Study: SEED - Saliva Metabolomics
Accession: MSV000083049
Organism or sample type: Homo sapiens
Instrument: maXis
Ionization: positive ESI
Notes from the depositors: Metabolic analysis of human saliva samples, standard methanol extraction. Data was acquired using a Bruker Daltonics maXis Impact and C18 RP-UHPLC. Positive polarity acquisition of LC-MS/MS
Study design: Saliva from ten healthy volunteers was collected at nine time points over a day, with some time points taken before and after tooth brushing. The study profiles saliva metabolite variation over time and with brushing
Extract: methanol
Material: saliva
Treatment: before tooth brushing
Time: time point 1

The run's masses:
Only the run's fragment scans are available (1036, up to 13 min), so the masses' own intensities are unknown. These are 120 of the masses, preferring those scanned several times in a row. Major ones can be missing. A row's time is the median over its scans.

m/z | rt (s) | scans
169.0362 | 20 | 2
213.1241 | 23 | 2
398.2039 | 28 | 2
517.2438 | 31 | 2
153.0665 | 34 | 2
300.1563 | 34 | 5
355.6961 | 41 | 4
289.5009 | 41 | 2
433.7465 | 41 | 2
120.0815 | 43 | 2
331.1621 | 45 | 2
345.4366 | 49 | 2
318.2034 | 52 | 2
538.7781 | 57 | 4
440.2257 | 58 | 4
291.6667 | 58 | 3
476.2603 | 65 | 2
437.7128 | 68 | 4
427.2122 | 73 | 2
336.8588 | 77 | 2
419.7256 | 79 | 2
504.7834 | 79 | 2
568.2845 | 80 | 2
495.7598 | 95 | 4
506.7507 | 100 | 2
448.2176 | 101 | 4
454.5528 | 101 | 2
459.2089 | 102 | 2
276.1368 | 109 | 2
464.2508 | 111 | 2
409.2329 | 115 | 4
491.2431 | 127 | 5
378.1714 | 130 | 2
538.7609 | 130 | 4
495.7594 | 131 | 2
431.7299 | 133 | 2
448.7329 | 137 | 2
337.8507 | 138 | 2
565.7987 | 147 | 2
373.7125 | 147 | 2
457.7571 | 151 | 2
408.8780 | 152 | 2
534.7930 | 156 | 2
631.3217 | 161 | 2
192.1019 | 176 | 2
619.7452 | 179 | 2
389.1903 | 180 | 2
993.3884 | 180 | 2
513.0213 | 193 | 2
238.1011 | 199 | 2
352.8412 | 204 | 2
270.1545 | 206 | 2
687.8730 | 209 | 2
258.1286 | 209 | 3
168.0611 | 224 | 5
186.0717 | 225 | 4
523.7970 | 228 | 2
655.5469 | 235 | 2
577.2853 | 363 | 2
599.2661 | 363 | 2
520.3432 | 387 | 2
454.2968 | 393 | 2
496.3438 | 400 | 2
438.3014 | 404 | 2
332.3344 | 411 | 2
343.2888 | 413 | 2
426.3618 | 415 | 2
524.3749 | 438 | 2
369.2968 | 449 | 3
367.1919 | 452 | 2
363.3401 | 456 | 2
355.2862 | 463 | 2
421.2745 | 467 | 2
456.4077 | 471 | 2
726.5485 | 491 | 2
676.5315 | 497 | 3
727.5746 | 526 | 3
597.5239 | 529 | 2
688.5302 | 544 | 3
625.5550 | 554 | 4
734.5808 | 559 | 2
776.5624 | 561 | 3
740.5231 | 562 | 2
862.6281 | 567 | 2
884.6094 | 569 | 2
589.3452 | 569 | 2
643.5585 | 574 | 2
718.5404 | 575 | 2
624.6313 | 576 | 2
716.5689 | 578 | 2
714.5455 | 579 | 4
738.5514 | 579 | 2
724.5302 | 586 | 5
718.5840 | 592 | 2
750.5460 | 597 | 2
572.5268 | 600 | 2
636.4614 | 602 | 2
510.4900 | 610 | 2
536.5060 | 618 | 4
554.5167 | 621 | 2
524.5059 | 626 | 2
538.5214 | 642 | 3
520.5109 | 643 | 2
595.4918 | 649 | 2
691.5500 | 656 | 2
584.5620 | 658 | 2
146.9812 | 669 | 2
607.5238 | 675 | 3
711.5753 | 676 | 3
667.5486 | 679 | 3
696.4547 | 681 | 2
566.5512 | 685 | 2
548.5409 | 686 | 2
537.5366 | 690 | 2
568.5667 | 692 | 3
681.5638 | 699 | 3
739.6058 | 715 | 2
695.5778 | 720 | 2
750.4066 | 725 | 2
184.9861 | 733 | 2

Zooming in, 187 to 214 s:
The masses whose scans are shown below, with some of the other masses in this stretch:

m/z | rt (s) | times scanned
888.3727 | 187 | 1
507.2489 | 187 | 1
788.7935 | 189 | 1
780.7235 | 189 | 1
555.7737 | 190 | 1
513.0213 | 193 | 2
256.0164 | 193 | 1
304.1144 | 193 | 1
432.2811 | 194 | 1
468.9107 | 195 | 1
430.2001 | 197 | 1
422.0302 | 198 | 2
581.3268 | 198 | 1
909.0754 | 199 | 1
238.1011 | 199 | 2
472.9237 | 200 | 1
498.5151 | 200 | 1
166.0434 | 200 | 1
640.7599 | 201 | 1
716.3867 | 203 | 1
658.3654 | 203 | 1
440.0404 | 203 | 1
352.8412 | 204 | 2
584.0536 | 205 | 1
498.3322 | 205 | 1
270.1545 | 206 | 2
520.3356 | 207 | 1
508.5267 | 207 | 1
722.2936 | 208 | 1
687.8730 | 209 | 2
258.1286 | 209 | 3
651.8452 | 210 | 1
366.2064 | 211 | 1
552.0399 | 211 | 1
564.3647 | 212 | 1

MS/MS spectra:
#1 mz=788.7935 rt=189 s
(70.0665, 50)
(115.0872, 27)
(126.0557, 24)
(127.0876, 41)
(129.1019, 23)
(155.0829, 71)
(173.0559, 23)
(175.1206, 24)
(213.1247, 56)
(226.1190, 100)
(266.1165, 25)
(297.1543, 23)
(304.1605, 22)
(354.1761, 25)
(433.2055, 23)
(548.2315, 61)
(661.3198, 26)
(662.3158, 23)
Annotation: Low-mass fragments fit 173.0559 C6H9N2O4+, 115.0872 C5H11N2O+, 70.0665 C4H8N+. No formula scored well. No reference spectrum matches.

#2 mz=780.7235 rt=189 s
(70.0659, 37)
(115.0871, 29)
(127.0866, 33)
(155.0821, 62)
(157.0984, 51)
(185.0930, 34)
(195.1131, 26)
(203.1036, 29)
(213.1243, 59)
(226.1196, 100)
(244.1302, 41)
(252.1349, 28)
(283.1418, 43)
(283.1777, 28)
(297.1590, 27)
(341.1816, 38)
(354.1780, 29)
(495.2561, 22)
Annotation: Low-mass fragments fit 115.0871 C5H11N2O+, 70.0659 C4H8N+. No formula scored well. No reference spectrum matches.

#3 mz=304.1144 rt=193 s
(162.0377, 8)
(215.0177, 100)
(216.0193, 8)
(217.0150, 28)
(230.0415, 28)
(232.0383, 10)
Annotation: Candidate ion formulas, none certain: C15H18N3O2S+, score 0.15. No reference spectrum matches.

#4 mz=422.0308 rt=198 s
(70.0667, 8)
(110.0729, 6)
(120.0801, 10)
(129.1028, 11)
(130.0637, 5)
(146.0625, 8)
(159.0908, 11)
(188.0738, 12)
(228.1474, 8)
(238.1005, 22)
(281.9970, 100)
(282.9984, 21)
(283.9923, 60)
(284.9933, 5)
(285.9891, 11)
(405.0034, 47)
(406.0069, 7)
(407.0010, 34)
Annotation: Level 4: C15H14NO10P | [M+Na]+.
Peak formulas, by exact mass:
  405.0034 C15H11NaO10P+ (NH3 lost)
  285.9891 C11H6NNaO5P+
  146.0625 C9H8NO+
  130.0637 C7H9NNa+
  70.0667 C4H8N+

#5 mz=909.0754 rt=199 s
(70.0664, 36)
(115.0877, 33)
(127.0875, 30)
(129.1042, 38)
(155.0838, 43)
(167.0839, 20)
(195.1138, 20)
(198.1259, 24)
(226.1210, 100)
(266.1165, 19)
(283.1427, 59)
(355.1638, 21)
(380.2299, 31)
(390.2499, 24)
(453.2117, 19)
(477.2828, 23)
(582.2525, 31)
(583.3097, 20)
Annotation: Low-mass fragments fit 129.1042 C6H13N2O+, 115.0877 C5H11N2O+, 70.0664 C4H8N+. No formula scored well. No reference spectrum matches.

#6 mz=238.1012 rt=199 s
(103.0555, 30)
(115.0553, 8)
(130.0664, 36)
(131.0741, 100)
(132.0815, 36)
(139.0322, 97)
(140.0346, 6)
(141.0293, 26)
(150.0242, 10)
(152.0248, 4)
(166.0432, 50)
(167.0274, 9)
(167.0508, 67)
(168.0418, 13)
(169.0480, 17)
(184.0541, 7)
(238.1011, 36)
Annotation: Composition C13H17ClNO+; not identified further. Estimated probability 1.00.
Peak formulas, by exact mass:
  238.1011 precursor
  184.0541 C9H11ClNO+ (C4H6 lost)
  167.0274 C9H8ClO+ (C4H9N lost)
  166.0432 C9H9ClN+ (C4H8O lost)
  139.0322 C8H8Cl+ (C5H9NO lost)
  132.0815 C9H10N+
  130.0664 C9H8N+
  115.0553 C9H7+
  103.0555 C8H7+

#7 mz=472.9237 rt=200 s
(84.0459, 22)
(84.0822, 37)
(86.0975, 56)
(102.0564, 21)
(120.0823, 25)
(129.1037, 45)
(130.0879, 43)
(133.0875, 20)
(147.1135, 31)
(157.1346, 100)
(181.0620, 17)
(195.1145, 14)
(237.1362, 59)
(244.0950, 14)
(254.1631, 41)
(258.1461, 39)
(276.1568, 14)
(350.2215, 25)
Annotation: Low-mass fragments fit 120.0823 C8H10N+, 102.0564 C4H8NO2+, 86.0975 C5H12N+, 84.0822 C5H10N+, 84.0459 C4H6NO+. No formula scored well. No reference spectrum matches.

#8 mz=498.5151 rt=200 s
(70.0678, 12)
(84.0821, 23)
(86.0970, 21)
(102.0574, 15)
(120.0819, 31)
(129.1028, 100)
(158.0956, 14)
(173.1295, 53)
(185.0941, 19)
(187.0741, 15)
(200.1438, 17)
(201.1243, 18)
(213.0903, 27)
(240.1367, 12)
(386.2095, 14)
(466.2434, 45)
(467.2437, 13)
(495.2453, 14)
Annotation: Low-mass fragments fit 120.0819 C8H10N+, 86.0970 C5H12N+, 84.0821 C5H10N+. No formula scored well. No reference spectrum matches.

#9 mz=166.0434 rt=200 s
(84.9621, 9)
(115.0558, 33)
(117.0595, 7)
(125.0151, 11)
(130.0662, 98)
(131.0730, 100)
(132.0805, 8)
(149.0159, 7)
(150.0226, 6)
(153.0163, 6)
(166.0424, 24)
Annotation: Tentative composition C9H9ClN+. Possibly formed in the source. Estimated probability 0.70.
Peak formulas, by exact mass:
  166.0424 precursor
  149.0159 C9H6Cl+ (NH3 lost)
  130.0662 C9H8N+ (HCl lost)
  125.0151 C7H6Cl+ (C2H3N lost)
  115.0558 C9H7+ (H2ClN lost)

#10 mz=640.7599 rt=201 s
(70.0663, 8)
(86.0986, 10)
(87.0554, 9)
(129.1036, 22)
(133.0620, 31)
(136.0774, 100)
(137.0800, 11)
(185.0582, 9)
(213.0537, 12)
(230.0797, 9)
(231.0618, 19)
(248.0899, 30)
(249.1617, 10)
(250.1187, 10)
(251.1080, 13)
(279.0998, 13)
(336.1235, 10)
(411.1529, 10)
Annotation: Low-mass fragments fit 87.0554 C3H7N2O+, 70.0663 C4H8N+. No formula scored well. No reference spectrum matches.

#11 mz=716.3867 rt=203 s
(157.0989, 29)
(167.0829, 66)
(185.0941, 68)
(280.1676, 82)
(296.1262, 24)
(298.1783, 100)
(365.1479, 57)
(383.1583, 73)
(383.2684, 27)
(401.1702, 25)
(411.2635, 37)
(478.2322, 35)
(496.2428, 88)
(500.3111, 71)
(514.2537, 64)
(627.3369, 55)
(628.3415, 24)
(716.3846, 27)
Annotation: Ion C31H54N7O12+, likely [M+H]+ of C31H53N7O12; structure open. Estimated probability 0.82.
Peak formulas, by exact mass:
  716.3846 precursor
  627.3369 C28H47N6O10+ (C3H7NO2 lost)
  280.1676 C14H22N3O3+
  185.0941 C8H13N2O3+
  167.0829 C8H11N2O2+
  157.0989 C7H13N2O2+

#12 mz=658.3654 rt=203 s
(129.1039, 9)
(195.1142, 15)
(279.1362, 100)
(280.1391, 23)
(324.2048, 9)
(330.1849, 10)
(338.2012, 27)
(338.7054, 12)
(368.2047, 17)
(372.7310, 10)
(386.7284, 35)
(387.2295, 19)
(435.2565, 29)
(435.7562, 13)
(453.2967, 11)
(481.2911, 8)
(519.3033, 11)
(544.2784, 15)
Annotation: Tentative composition C32H48N7O8+. Estimated probability 0.67.
Peak formulas, by exact mass:
  544.2784 C27H38N5O7+
  481.2911 C25H41N2O7+
  195.1142 C10H15N2O2+
  129.1039 C6H13N2O+

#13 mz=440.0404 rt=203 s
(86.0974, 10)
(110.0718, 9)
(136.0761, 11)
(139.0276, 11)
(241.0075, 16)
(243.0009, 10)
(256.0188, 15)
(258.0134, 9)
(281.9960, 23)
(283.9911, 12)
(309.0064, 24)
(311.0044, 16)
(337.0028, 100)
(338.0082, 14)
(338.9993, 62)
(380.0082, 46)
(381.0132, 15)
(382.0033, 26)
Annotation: Low-mass fragments fit 86.0974 C5H12N+. Candidate ion formulas, none certain: C14H15N3NaO10S+, score 0.08. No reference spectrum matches.

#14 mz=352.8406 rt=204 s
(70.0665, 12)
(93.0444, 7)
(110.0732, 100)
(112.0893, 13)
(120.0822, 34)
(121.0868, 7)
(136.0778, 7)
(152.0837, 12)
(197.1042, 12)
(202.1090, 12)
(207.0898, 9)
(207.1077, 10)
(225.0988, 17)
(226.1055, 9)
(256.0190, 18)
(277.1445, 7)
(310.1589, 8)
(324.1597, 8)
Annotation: Low-mass fragments fit 136.0778 C8H10NO+, 120.0822 C8H10N+, 70.0665 C4H8N+. No formula scored well. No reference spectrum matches.

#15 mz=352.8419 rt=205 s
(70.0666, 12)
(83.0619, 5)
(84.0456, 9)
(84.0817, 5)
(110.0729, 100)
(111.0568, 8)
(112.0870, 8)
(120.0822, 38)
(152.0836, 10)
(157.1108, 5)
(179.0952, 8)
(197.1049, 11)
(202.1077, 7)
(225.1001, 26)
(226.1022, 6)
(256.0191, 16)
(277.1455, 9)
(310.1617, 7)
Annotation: Low-mass fragments fit 120.0822 C8H10N+, 111.0568 C5H7N2O+, 84.0817 C5H10N+, 84.0456 C4H6NO+, 83.0619 C4H7N2+, 70.0666 C4H8N+. No formula scored well. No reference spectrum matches.

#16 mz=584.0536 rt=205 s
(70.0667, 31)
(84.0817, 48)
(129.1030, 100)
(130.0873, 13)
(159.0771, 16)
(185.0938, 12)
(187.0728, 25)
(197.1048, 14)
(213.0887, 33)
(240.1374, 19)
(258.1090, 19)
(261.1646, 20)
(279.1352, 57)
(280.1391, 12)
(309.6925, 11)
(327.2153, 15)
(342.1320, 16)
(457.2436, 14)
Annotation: Low-mass fragments fit 84.0817 C5H10N+, 70.0667 C4H8N+. No formula scored well. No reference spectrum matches.

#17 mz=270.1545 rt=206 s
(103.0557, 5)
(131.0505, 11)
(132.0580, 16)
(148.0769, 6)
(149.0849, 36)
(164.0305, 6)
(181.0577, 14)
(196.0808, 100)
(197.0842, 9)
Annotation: Ion C14H24NO2S+, likely [M+H]+ of C14H23NO2S; structure open. Estimated probability 0.99.
Peak formulas, by exact mass:
  196.0808 C10H14NOS+ (C4H10O lost)
  148.0769 C9H10NO+
  131.0505 C9H7O+
  103.0557 C8H7+

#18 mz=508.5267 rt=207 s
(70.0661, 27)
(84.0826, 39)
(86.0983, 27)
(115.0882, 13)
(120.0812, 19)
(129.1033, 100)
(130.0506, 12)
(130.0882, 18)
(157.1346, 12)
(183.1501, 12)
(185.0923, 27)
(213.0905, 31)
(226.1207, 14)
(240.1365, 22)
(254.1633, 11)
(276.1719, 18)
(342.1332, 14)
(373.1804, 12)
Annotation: Low-mass fragments fit 130.0882 C6H12NO2+, 130.0506 C5H8NO3+, 115.0882 C5H11N2O+, 86.0983 C5H12N+, 84.0826 C5H10N+, 70.0661 C4H8N+. Candidate ion formulas, none certain: C32H66N3O+, score 0.09. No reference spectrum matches.

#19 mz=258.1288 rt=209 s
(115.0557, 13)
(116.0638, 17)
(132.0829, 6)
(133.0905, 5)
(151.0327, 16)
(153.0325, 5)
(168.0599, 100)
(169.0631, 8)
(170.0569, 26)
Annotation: Ion C13H21ClNO2+, likely [M+H]+ of C13H20ClNO2; structure open. Estimated probability 0.95. Class: Benzene and substituted derivatives.
Peak formulas, by exact mass:
  168.0599 C9H11ClN+ (C4H10O2 lost)
  132.0829 C9H10N+
  115.0557 C9H7+
Chance of each structure for C13H20ClNO2 [M+H]+:
  CC(NC(C)(C)CO)C(O)c1cccc(Cl)c1 (39%)
  none of these (61%)

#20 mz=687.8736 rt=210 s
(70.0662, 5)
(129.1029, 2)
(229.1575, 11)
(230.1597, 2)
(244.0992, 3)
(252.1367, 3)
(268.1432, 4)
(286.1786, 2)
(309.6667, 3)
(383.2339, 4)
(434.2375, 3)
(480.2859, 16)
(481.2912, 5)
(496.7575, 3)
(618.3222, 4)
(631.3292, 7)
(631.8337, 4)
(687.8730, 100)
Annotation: Low-mass fragments fit 70.0662 C4H8N+. No formula scored well. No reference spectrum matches.

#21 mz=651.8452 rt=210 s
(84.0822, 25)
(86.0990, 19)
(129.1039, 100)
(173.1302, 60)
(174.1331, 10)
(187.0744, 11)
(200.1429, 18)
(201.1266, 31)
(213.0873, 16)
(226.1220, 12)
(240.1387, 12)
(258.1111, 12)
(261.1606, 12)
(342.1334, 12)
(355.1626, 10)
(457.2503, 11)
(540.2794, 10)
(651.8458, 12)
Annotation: Low-mass fragments fit 129.1039 C6H13N2O+, 84.0822 C5H10N+. No formula scored well. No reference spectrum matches.

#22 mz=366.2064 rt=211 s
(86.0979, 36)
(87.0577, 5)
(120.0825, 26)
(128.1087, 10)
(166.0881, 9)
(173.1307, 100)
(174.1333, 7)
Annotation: Tentatively Ser-Leu-Phe, CC(C)CC(NC(=O)C(N)CO)C(=O)NC(Cc1ccccc1)C(=O)O or a related isomer (C18H27N3O5, [M+H]+). Estimated probability 0.53. Class: Polypeptides.
Peak formulas, by exact mass:
  173.1307 C8H17N2O2+
  166.0881 C9H12NO2+
  128.1087 C7H14NO+
  120.0825 C8H10N+
  86.0979 C5H12N+
Chance of each structure for C18H27N3O5 [M+H]+:
  Ser-Leu-Phe, CC(C)CC(NC(=O)C(N)CO)C(=O)NC(Cc1ccccc1)C(=O)O (26%)
  Ser-Ile-Phe, CCC(C)C(NC(=O)C(N)CO)C(=O)NC(Cc1ccccc1)C(=O)O (7%)
  none of these (67%)

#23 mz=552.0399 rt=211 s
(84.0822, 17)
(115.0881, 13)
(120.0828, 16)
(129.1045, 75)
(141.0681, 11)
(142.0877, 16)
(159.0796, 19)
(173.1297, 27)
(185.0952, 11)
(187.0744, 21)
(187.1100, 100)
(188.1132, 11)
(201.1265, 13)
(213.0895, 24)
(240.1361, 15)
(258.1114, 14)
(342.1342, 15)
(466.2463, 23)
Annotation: Low-mass fragments fit 129.1045 C6H13N2O+, 120.0828 C8H10N+, 115.0881 C5H11N2O+, 84.0822 C5H10N+. No formula scored well. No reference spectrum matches.

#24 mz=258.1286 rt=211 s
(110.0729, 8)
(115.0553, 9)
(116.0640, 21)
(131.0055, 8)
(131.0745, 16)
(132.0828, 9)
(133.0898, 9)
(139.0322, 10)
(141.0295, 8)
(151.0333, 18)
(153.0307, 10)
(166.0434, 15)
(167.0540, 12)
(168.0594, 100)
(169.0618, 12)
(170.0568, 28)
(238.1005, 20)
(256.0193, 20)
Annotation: Ion C13H21ClNO2+, likely [M+H]+ of C13H20ClNO2; structure open. Estimated probability 0.90. Class: Benzene and substituted derivatives.
Peak formulas, by exact mass:
  168.0594 C9H11ClN+ (C4H10O2 lost)
  139.0322 C8H8Cl+
  132.0828 C9H10N+
  115.0553 C9H7+
Chance of each structure for C13H20ClNO2 [M+H]+:
  CC(NC(C)(C)CO)C(O)c1cccc(Cl)c1 (39%)
  none of these (61%)

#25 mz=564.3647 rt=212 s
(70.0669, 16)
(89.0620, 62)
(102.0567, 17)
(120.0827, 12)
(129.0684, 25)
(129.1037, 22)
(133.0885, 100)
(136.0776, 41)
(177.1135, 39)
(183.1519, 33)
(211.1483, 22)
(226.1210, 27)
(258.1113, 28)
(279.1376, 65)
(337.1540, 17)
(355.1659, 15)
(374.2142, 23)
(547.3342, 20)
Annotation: Composition C24H54NO13+; not identified further. A better scan would help confirm this. Estimated probability 0.96.
Peak formulas, by exact mass:
  547.3342 C24H51O13+ (NH3 lost)
  279.1376 C19H19O2+
  211.1483 C16H19+
  177.1135 C8H17O4+

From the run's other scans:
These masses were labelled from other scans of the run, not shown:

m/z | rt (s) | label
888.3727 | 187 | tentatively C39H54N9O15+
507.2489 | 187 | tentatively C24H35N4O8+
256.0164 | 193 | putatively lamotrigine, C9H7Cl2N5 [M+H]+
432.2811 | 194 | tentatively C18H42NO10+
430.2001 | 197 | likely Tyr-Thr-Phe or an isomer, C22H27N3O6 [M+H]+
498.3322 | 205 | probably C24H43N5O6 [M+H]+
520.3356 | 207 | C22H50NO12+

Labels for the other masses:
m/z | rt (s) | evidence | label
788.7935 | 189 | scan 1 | not assigned
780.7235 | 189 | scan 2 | not assigned
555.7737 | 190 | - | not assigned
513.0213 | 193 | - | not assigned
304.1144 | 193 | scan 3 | not assigned
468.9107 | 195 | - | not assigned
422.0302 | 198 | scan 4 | probably C15H14NO10P [M+Na]+
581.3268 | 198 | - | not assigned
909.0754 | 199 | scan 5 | not assigned
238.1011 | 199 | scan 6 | C13H17ClNO+
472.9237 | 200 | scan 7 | not assigned
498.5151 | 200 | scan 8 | not assigned
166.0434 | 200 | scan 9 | tentatively C9H9ClN+
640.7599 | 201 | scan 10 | not assigned
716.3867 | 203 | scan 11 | probably C31H53N7O12 [M+H]+
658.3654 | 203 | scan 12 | tentatively C32H48N7O8+
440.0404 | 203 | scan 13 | not assigned
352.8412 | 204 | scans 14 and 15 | not assigned
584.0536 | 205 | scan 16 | not assigned
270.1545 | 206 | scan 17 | probably C14H23NO2S [M+H]+
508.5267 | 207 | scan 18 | not assigned
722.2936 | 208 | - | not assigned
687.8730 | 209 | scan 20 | not assigned
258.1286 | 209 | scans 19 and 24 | probably C13H20ClNO2 [M+H]+
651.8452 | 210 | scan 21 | not assigned
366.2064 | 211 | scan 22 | tentatively Ser-Leu-Phe or an isomer, C18H27N3O5 [M+H]+
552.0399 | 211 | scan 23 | not assigned
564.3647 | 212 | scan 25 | probably C24H54NO13+